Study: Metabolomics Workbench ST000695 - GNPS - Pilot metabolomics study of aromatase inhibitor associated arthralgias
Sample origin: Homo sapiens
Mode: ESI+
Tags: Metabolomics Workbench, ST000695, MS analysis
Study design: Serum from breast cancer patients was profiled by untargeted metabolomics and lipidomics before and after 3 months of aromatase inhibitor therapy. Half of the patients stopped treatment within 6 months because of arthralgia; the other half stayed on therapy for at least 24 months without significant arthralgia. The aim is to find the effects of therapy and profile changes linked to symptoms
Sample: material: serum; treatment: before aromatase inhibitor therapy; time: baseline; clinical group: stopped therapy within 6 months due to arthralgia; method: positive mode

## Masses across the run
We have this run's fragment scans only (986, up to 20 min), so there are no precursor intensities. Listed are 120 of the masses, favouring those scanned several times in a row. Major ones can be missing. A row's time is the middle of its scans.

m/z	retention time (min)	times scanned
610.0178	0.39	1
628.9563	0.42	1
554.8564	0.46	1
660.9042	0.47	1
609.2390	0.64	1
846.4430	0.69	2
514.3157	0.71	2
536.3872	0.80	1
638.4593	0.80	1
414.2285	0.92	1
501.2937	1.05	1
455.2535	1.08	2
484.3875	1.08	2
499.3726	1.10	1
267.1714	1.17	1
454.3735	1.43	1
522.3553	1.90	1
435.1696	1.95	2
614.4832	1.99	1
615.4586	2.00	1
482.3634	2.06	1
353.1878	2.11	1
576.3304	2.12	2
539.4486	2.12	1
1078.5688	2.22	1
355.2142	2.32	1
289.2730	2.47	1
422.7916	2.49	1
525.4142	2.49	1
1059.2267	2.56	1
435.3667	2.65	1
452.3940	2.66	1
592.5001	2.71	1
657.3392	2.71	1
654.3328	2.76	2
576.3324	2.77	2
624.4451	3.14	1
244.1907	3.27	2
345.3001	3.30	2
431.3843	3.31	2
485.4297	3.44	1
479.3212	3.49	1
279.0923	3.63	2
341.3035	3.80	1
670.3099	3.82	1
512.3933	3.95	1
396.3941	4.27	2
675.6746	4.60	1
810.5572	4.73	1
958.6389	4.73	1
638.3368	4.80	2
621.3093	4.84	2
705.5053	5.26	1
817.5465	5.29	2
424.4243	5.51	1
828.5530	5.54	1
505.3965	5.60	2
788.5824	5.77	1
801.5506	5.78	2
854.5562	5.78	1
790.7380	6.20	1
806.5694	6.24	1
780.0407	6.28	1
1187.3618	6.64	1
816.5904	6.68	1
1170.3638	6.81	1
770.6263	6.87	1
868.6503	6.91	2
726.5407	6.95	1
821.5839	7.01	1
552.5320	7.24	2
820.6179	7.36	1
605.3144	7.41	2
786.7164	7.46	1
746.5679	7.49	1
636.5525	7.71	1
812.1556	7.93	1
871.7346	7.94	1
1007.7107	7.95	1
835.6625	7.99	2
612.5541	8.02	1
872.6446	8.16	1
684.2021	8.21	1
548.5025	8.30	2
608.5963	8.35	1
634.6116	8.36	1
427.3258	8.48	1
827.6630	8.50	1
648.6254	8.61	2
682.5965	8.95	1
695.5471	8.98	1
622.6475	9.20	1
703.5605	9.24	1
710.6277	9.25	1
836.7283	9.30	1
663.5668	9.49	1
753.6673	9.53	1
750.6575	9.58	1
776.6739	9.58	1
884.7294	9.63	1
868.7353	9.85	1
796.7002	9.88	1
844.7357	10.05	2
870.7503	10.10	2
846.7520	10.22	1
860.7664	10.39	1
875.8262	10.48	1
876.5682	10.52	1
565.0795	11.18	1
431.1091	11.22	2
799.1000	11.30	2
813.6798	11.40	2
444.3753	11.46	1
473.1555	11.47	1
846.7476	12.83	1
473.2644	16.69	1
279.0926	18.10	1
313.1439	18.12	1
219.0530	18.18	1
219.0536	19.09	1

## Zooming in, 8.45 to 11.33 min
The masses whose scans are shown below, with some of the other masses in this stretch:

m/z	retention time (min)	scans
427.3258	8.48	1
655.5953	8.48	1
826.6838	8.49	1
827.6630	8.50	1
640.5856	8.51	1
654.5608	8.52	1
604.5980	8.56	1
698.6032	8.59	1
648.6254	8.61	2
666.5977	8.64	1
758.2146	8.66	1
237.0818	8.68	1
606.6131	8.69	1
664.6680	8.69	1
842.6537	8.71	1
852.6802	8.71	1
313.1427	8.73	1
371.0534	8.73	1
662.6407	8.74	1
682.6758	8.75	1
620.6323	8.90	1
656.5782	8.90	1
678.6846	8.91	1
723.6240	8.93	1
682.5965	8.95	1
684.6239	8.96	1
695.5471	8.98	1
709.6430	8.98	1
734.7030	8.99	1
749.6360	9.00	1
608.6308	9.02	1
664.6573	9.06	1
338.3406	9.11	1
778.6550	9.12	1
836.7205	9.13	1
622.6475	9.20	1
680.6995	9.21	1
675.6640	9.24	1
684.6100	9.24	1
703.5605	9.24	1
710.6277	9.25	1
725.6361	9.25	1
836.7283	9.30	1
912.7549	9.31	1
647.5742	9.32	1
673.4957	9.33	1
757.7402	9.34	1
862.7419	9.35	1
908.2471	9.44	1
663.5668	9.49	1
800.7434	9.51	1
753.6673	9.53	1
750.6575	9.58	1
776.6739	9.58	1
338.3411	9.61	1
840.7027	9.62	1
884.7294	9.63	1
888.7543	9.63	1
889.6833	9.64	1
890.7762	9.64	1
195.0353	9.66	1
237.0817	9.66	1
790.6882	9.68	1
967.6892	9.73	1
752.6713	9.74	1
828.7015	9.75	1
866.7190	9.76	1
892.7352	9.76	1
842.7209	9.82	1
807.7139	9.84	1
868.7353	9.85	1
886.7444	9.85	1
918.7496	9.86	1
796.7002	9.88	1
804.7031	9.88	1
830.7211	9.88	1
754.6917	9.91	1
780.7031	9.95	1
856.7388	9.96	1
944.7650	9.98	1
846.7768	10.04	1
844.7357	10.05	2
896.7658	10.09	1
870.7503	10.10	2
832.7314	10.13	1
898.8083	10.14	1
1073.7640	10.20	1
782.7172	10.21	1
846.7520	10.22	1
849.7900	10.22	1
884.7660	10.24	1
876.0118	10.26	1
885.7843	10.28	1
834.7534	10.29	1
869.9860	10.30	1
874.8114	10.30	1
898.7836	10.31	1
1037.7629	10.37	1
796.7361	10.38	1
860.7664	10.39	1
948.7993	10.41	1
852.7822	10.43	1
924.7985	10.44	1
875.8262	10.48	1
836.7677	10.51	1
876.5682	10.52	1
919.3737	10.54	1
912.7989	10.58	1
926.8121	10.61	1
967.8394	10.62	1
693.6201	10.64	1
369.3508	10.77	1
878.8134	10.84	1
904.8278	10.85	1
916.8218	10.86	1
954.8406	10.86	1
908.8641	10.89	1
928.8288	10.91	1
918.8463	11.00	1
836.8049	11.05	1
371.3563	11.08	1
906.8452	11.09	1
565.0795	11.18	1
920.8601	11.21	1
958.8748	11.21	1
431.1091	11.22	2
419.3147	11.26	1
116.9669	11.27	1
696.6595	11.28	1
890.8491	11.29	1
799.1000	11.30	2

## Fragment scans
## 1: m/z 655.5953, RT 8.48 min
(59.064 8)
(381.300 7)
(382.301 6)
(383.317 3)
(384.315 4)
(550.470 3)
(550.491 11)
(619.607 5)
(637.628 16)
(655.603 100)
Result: Ion formula probably C39H79N2O5+. This ion alone may not settle the call.

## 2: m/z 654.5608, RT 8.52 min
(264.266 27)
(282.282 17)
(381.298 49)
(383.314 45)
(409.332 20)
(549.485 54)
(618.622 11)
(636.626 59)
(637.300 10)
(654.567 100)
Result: Ion formula probably C39H76NO6+. Likely class: Glycerolipids.
Peak formulas, by exact mass: 654.567 precursor; 549.485 C35H65O4+; 409.332 C25H45O4+; 383.314 C23H43O4+; 381.298 C23H41O4+; 282.282 C18H36NO+

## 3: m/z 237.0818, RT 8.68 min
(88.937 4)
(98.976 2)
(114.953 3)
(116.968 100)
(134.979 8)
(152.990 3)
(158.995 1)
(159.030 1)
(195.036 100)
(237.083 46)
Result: Reads as inorganic or metal-containing ion.

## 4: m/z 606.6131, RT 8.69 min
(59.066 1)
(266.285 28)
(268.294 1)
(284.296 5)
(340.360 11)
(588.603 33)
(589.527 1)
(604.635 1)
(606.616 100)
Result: The ion is C40H80NO2+.
Peak formulas, by exact mass: 606.616 precursor; 340.360 C22H46NO+; 284.296 C18H38NO+; 266.285 C18H36N+
Possible structures for C40H79NO2 [M+H]+ (probability): N-[(E,2S,3R)-3-hydroxyoctadec-4-en-2-yl]docosanamide, CCCCCCCCCCCCCC=CC(O)C(C)NC(=O)CCCCCCCCCCCCCCCCCCCCC (0.43); CCCCCCCCCCCCCC=CC(O)CCNC(=O)CCCCCCCCCCCCCCCCCCCCC (in silico) (0.03); CCCCCCCCCCCCCC=CCC(CO)NC(=O)CCCCCCCCCCCCCCCCCCCCC (in silico) (0.03); not listed (0.51)

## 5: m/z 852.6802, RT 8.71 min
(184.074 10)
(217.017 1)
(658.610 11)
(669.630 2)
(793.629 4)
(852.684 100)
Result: ether phosphatidylcholine; PC O-42:4; C50H94NO7P; [M+H]+. Only the total of carbons and double bonds is known.
Peak formulas, by exact mass: 852.684 precursor; 184.074 C5H15NO4P+

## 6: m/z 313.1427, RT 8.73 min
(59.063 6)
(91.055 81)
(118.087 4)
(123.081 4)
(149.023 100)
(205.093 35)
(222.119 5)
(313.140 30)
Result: Likely Benzyl butyl phthalate, CCCCOC(=O)c1ccccc1C(=O)OCc1ccccc1 or a close isomer (C19H20O4, [M+H]+).
Peak formulas, by exact mass: 149.023 C8H5O3+; 123.081 C8H11O+; 91.055 C7H7+
Possible structures for C19H20O4 [M+H]+ (probability): Benzyl butyl phthalate, CCCCOC(=O)c1ccccc1C(=O)OCc1ccccc1 (0.43); not listed (0.57)

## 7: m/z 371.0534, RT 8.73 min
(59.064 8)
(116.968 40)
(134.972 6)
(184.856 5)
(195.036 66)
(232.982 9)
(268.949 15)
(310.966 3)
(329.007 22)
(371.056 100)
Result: Reads as metal adduct ion.

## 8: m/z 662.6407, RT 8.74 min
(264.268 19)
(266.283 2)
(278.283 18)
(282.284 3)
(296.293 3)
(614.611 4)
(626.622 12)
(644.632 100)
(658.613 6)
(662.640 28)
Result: A weak lead: Cer 43:2;O2, C43H83NO3, [M+H]+.
Peak formulas, by exact mass: 662.640 precursor; 644.632 C43H82NO2+; 626.622 C43H80NO+; 278.283 C19H36N+; 264.268 C18H34N+

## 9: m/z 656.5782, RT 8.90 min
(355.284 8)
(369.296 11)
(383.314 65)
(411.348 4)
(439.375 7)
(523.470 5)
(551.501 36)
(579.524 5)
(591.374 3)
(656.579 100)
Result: C39H78NO6+; most likely C39H74O6 as [M+NH4]+. No structure assigned. Likely class: Glycerolipids.
Peak formulas, by exact mass: 656.579 precursor; 551.501 C35H67O4+; 523.470 C33H63O4+; 411.348 C25H47O4+; 383.314 C23H43O4+; 355.284 C21H39O4+

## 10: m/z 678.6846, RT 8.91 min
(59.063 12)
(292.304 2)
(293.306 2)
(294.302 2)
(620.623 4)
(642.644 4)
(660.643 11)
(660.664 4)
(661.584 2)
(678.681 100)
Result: Reads as inorganic or metal-containing ion. A better scan would help confirm this.

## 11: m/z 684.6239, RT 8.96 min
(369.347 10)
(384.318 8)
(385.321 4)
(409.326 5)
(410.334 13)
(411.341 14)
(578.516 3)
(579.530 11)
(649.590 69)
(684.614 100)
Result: Likely the lipid Cer 43:2;O2 (C43H83NO3, [M+Na]+). This ion alone may not settle the call.

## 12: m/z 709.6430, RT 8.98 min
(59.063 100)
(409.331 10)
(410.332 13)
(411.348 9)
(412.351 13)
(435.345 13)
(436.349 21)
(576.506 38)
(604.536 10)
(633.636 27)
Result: Ion formula probably C43H85N2O5+. This ion alone may not settle the call.

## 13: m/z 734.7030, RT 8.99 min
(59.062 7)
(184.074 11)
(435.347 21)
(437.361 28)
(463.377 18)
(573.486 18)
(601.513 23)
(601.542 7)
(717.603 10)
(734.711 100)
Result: Low-mass fragments fit 59.062 C2H7N2+.

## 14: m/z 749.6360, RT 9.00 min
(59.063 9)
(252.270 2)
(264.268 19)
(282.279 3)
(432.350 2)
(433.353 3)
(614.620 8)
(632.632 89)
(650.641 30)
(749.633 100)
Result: Candidate ion formulas, none certain: C45H85N2O6+ 0.10.

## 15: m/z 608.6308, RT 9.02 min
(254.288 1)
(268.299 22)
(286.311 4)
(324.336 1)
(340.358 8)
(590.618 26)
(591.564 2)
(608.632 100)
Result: C40H82NO2+; most likely C40H81NO2 as [M+H]+. No structure assigned.
Peak formulas, by exact mass: 608.632 precursor; 340.358 C22H46NO+; 286.311 C18H40NO+; 268.299 C18H38N+

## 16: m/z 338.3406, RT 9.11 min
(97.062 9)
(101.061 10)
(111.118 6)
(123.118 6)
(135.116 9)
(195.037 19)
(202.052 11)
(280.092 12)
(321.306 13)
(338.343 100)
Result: Ion formula probably C22H44NO+.

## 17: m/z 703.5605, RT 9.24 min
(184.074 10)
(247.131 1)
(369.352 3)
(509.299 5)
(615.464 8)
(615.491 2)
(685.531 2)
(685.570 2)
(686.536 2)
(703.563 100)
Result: Mass differences fit NH3 to 686.536.

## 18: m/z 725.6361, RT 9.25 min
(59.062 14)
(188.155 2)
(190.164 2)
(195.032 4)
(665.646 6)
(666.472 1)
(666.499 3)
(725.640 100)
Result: The ion is C43H85N2O6+. This ion alone may not settle the call.

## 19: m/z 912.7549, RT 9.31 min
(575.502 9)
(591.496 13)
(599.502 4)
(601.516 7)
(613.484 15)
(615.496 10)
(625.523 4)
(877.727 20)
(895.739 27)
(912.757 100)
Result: Mass differences fit NH3 to 895.739, H2O + NH3 to 877.727.

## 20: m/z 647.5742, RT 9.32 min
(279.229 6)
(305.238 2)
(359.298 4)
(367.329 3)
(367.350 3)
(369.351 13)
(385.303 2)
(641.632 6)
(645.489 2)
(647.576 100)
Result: C45H75O2+; most likely C45H74O2 as [M+H]+. No structure assigned.

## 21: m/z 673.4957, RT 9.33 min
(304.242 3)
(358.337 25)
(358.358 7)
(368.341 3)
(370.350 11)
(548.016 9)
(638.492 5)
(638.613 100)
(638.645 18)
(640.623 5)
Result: Reads as inorganic or metal-containing ion. A better scan would help confirm this.

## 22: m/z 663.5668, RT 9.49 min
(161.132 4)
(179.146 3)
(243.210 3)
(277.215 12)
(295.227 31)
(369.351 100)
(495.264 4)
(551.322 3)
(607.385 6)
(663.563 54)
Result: Candidate ion formulas, none certain: C45H75O3+ 0.48; C40H75N2O5+ 0.10.

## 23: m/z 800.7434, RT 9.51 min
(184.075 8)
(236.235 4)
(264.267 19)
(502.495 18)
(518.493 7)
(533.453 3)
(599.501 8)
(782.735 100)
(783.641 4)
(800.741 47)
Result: C52H98NO4+; most likely C52H97NO4 as [M+H]+. No structure assigned.
Peak formulas, by exact mass: 782.735 C52H96NO3+; 518.493 C34H64NO2+; 264.267 C18H34N+; 184.075 C12H10NO+
Possible structures for C52H97NO4 [M+H]+ (probability): CCCCCC=CCC=CCCCCCCCC(=O)OCC(NC(=O)CCCCCCCCCCCCCCC)C(O)C=CCCCCCCCCCCCCC (in silico) (0.18); not listed (0.82)

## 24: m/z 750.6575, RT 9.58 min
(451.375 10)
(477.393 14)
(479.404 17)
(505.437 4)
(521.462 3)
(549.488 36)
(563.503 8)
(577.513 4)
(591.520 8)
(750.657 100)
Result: The ion is C46H88NO6+.
Peak formulas, by exact mass: 750.657 precursor; 563.503 C36H67O4+; 549.488 C35H65O4+; 521.462 C33H61O4+; 477.393 C30H53O4+

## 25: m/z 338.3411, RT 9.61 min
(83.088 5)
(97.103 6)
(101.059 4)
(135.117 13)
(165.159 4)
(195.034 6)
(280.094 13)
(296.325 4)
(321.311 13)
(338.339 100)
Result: Low-mass fragments fit 135.117 C10H15+.

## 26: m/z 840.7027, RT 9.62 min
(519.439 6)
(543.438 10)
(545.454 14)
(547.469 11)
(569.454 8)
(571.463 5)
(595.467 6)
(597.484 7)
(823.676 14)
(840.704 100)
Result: The ion is C53H94NO6+.
Peak formulas, by exact mass: 840.704 precursor; 569.454 C37H61O4+; 547.469 C35H63O4+; 545.454 C35H61O4+; 543.438 C35H59O4+; 519.439 C33H59O4+

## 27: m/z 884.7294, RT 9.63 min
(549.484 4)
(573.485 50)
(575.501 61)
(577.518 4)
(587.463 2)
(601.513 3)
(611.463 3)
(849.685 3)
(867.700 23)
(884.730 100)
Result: The ion is C55H98NO7+. Likely class: Glycerolipids.
Peak formulas, by exact mass: 884.730 precursor; 577.518 C37H69O4+; 575.501 C37H67O4+; 573.485 C37H65O4+

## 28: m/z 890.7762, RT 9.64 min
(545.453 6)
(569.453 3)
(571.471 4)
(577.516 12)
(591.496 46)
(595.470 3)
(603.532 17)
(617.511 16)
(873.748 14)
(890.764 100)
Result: The ion is C55H104NO7+. Likely class: Glycerolipids.
Peak formulas, by exact mass: 617.511 C39H69O5+; 603.532 C39H71O4+; 591.496 C37H67O5+; 577.516 C37H69O4+; 545.453 C35H61O4+

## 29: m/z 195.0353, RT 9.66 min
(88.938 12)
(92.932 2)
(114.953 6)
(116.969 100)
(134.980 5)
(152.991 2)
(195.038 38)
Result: Reads as inorganic or metal-containing ion.

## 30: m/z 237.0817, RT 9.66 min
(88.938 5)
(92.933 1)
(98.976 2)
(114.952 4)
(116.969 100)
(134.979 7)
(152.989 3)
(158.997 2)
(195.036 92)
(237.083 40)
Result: Reads as inorganic or metal-containing ion.

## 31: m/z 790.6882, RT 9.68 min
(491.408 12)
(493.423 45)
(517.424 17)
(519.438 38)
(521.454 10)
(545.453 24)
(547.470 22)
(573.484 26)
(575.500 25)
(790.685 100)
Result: The ion is best explained as C49H92NO6+.
Peak formulas, by exact mass: 790.685 precursor; 573.484 C37H65O4+; 547.470 C35H63O4+; 545.453 C35H61O4+; 521.454 C33H61O4+; 519.438 C33H59O4+; 517.424 C33H57O4+; 493.423 C31H57O4+; 491.408 C31H55O4+

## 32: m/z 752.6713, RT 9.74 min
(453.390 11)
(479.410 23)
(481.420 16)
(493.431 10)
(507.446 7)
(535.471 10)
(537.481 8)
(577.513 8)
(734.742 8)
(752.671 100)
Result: Formula only (level 4): ion C46H90NO6+; adduct uncertain.
Peak formulas, by exact mass: 752.671 precursor; 535.471 C34H63O4+; 507.446 C32H59O4+; 479.410 C30H55O4+

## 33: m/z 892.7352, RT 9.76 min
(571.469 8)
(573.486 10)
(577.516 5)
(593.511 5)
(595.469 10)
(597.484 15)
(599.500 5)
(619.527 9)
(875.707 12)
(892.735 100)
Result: The ion is C57H98NO6+. Likely class: Glycerolipids.
Peak formulas, by exact mass: 892.735 precursor; 619.527 C39H71O5+; 597.484 C39H65O4+; 595.469 C39H63O4+; 593.511 C37H69O5+; 577.516 C37H69O4+; 573.486 C37H65O4+; 571.469 C37H63O4+

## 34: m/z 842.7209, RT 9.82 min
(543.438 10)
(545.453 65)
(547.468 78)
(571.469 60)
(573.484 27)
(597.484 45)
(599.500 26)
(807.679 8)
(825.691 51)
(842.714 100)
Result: Precursor ion composition C53H96NO6+; no structure assigned.
Peak formulas, by exact mass: 599.500 C39H67O4+; 597.484 C39H65O4+

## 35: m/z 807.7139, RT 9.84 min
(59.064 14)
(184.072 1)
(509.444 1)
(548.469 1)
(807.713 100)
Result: Ion formula probably C49H95N2O6+. This ion alone may not settle the call.

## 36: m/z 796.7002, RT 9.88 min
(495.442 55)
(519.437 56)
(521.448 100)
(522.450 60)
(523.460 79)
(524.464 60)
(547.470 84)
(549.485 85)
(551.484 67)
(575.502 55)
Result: Ion formula probably C48H94NO7+. This ion alone may not settle the call.

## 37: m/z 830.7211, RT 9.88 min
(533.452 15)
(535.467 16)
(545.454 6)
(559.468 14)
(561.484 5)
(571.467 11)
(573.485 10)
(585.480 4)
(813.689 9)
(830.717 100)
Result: Level 4: C52H96NO6+.
Peak formulas, by exact mass: 830.717 precursor; 573.485 C37H65O4+; 545.454 C35H61O4+

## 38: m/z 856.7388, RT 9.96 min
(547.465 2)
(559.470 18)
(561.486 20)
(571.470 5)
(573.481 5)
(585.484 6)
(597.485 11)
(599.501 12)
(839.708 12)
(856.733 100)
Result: The ion is C54H98NO6+. Likely class: Glycerolipids.
Peak formulas, by exact mass: 856.733 precursor; 839.708 C54H95O6+; 599.501 C39H67O4+; 597.485 C39H65O4+; 571.470 C37H63O4+; 561.486 C36H65O4+; 559.470 C36H63O4+

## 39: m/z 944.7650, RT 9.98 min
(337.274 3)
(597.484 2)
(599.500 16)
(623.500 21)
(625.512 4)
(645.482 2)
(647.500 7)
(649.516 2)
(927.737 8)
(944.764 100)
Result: Formula only (level 4): ion C61H102NO6+; adduct uncertain.
Peak formulas, by exact mass: 944.764 precursor; 649.516 C43H69O4+; 647.500 C43H67O4+; 623.500 C41H67O4+; 337.274 C21H37O3+

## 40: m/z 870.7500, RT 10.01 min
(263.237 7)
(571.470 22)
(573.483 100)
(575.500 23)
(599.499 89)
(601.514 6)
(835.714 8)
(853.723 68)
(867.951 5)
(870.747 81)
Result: The ion is C55H98NO6+. The selected precursor is its M+2 isotope peak.

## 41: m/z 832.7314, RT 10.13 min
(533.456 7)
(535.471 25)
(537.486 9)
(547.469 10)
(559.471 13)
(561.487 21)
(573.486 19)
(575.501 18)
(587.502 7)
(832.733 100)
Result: Formula only (level 4): ion C52H98NO6+; adduct uncertain.
Peak formulas, by exact mass: 832.733 precursor; 587.502 C38H67O4+; 575.501 C37H67O4+; 573.486 C37H65O4+; 561.487 C36H65O4+; 559.471 C36H63O4+; 547.469 C35H63O4+; 537.486 C34H65O4+; 535.471 C34H63O4+; 533.456 C34H61O4+

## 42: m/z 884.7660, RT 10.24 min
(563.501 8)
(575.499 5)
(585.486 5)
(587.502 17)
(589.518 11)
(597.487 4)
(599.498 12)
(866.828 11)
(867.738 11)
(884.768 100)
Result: The ion is C56H102NO6+. Likely class: Glycerolipids.
Peak formulas, by exact mass: 884.768 precursor; 597.487 C39H65O4+; 589.518 C38H69O4+; 587.502 C38H67O4+; 585.486 C38H65O4+; 563.501 C36H67O4+

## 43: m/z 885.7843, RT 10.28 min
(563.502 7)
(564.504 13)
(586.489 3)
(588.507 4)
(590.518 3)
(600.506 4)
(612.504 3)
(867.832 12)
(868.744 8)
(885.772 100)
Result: Ion formula probably C57H105O6+.

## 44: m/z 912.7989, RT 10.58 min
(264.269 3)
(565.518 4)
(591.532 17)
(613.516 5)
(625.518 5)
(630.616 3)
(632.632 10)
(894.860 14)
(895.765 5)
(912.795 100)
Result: Level 4: C58H106NO6+.
Peak formulas, by exact mass: 912.795 precursor; 632.632 C42H82NO2+; 630.616 C42H80NO2+; 625.518 C41H69O4+; 613.516 C40H69O4+; 591.532 C38H71O4+; 565.518 C36H69O4+; 264.269 C18H34N+

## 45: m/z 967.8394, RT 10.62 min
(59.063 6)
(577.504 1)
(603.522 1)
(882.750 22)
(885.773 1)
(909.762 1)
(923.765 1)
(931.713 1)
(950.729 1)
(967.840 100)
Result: The ion is C61H111N2O6+. This ion alone may not settle the call.
Peak formulas, by exact mass: 967.840 precursor; 909.762 C57H101N2O6+; 882.750 C56H100NO6+

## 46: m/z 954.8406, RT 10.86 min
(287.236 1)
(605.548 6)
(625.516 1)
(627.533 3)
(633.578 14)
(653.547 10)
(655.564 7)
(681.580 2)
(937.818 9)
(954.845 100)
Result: Lipid: TG 58:5 (C61H108O6, [M+NH4]+).
Peak formulas, by exact mass: 954.845 precursor; 937.818 C61H109O6+; 681.580 C45H77O4+; 655.564 C43H75O4+; 653.547 C43H73O4+; 627.533 C41H71O4+; 625.516 C41H69O4+; 605.548 C39H73O4+; 287.236 C20H31O+

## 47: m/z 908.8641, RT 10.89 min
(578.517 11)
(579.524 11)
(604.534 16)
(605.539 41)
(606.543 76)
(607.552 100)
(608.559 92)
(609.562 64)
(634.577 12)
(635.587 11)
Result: The ion is C57H114NO6+.

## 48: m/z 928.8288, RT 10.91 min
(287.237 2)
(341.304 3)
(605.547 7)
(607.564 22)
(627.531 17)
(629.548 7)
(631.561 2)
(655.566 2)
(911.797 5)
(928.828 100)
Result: The ion is C59H110NO6+.
Peak formulas, by exact mass: 928.828 precursor; 655.566 C43H75O4+; 629.548 C41H73O4+; 627.531 C41H71O4+; 607.564 C39H75O4+; 605.547 C39H73O4+; 341.304 C21H41O3+; 287.237 C20H31O+

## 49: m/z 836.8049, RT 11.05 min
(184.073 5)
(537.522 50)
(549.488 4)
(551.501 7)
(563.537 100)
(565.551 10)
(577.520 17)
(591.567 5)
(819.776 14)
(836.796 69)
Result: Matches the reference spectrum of TG O-50:1: C53H102O5, ion [M+NH4]+. Sum composition; the individual chains are not resolved.
Peak formulas, by exact mass: 563.537 C37H71O3+; 551.501 C35H67O4+; 537.522 C35H69O3+

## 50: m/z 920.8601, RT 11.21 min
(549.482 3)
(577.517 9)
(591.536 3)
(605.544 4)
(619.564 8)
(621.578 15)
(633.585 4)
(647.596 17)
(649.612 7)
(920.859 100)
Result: The ion is C58H114NO6+.
Peak formulas, by exact mass: 920.859 precursor; 649.612 C42H81O4+; 647.596 C42H79O4+; 633.585 C41H77O4+; 621.578 C40H77O4+; 619.564 C40H75O4+; 591.536 C38H71O4+; 577.517 C37H69O4+

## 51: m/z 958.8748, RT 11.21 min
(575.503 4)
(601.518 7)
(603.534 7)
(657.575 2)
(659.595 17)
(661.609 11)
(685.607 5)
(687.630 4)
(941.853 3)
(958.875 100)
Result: The ion is C61H116NO6+. Likely class: Glycerolipids.
Peak formulas, by exact mass: 958.875 precursor; 941.853 C61H113O6+; 687.630 C45H83O4+; 659.595 C43H79O4+; 603.534 C39H71O4+; 601.518 C39H69O4+; 575.503 C37H67O4+

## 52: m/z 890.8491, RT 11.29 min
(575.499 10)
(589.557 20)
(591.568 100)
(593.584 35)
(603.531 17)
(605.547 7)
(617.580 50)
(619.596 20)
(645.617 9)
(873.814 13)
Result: The ion is C57H112NO5+.
Peak formulas, by exact mass: 645.617 C43H81O3+; 605.547 C39H73O4+; 593.584 C39H77O3+; 591.568 C39H75O3+; 589.557 C39H73O3+

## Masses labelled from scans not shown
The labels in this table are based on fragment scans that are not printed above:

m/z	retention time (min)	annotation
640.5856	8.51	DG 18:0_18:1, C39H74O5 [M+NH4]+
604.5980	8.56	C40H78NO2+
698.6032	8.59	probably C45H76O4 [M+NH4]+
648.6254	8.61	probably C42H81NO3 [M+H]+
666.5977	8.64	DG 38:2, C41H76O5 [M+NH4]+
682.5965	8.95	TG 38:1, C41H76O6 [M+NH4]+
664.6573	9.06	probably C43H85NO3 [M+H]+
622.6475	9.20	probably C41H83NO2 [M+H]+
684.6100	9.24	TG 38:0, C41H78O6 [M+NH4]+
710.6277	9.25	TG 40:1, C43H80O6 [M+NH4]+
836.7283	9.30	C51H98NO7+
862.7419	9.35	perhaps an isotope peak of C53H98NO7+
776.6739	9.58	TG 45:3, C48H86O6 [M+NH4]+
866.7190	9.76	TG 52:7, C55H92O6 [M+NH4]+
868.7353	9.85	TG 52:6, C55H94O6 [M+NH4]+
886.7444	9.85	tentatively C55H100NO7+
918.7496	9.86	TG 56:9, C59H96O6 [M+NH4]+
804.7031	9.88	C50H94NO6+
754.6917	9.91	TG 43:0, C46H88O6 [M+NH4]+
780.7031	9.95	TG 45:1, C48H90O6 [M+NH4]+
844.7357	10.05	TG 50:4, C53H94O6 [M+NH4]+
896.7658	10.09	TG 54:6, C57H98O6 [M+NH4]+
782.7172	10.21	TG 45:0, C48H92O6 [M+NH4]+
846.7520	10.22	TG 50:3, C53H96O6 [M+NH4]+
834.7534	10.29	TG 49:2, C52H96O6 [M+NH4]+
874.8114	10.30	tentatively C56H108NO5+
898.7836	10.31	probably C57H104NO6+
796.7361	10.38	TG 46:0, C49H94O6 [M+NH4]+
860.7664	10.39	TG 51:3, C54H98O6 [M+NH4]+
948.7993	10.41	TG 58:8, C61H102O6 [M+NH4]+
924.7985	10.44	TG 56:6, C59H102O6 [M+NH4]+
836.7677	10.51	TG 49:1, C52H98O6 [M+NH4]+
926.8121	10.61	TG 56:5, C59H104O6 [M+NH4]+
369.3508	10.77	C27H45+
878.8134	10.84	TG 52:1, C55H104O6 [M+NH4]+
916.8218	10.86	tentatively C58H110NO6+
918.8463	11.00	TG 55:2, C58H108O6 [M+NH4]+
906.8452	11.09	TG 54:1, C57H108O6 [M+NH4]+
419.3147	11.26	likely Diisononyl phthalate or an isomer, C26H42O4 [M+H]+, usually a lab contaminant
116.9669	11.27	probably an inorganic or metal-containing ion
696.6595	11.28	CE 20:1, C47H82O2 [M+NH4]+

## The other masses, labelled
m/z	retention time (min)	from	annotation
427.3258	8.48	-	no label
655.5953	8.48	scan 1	tentatively C39H79N2O5+
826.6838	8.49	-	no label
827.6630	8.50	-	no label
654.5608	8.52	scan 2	tentatively C39H76NO6+
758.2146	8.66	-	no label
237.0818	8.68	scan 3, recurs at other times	probably an inorganic or metal-containing ion (perhaps background, or a peak's tail)
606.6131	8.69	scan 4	C40H80NO2+
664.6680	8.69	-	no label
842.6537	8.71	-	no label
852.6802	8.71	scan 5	PC O-42:4, C50H94NO7P [M+H]+
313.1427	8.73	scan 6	likely Benzyl butyl phthalate or an isomer, C19H20O4 [M+H]+, usually a lab contaminant
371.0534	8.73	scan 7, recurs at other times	probably a metal adduct ion (perhaps background, or a peak's tail)
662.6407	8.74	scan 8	tentatively Cer 43:2;O2, C43H83NO3 [M+H]+
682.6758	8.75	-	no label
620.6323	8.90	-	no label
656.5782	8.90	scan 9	probably C39H74O6 [M+NH4]+
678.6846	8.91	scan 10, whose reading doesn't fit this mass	no label
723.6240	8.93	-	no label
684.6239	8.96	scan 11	likely Cer 43:2;O2, C43H83NO3 [M+Na]+
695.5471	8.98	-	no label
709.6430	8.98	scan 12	tentatively C43H85N2O5+
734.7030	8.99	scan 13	no label
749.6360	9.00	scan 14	no label
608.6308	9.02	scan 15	probably C40H81NO2 [M+H]+
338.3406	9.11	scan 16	tentatively C22H44NO+
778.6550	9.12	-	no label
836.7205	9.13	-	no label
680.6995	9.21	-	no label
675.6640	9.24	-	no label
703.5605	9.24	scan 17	no label
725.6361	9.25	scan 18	probably C43H85N2O6+
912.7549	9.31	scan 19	no label
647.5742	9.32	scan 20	probably C45H74O2 [M+H]+
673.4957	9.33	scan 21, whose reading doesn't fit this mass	no label
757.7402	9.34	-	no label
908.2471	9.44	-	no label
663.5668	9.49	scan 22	no label
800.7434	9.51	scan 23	probably C52H97NO4 [M+H]+
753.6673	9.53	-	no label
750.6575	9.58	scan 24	C46H88NO6+
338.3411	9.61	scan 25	no label
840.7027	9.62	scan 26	C53H94NO6+
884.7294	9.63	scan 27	C55H98NO7+
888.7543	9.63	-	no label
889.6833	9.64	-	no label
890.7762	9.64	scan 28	C55H104NO7+
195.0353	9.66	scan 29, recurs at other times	probably an inorganic or metal-containing ion (perhaps background, or a peak's tail)
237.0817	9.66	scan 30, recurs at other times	probably an inorganic or metal-containing ion (perhaps background, or a peak's tail)
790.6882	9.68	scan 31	C49H92NO6+
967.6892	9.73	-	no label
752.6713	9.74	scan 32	C46H90NO6+
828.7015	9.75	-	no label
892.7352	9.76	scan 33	C57H98NO6+
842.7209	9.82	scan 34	C53H96NO6+
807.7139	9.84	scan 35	tentatively C49H95N2O6+
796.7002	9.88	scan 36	tentatively C48H94NO7+
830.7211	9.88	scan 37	C52H96NO6+
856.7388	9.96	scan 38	C54H98NO6+
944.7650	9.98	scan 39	C61H102NO6+
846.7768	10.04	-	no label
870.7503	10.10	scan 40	perhaps an isotope peak of C55H98NO6+
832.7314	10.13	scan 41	C52H98NO6+
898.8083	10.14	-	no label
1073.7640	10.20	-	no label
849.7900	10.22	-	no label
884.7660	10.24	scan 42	C56H102NO6+
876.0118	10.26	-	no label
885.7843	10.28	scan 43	tentatively C57H105O6+
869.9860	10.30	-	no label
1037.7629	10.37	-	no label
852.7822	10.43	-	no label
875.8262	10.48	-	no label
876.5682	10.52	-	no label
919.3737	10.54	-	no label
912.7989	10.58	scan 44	C58H106NO6+
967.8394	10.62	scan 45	probably C61H111N2O6+
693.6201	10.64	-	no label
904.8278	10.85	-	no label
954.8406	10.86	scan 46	TG 58:5, C61H108O6 [M+NH4]+
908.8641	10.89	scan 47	probably C57H114NO6+
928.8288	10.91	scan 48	C59H110NO6+
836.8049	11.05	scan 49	putatively TG O-50:1, C53H102O5 [M+NH4]+
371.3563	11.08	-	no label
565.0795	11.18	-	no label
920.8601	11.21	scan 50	C58H114NO6+
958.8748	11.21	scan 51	C61H116NO6+
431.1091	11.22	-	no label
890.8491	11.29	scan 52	C57H112NO5+
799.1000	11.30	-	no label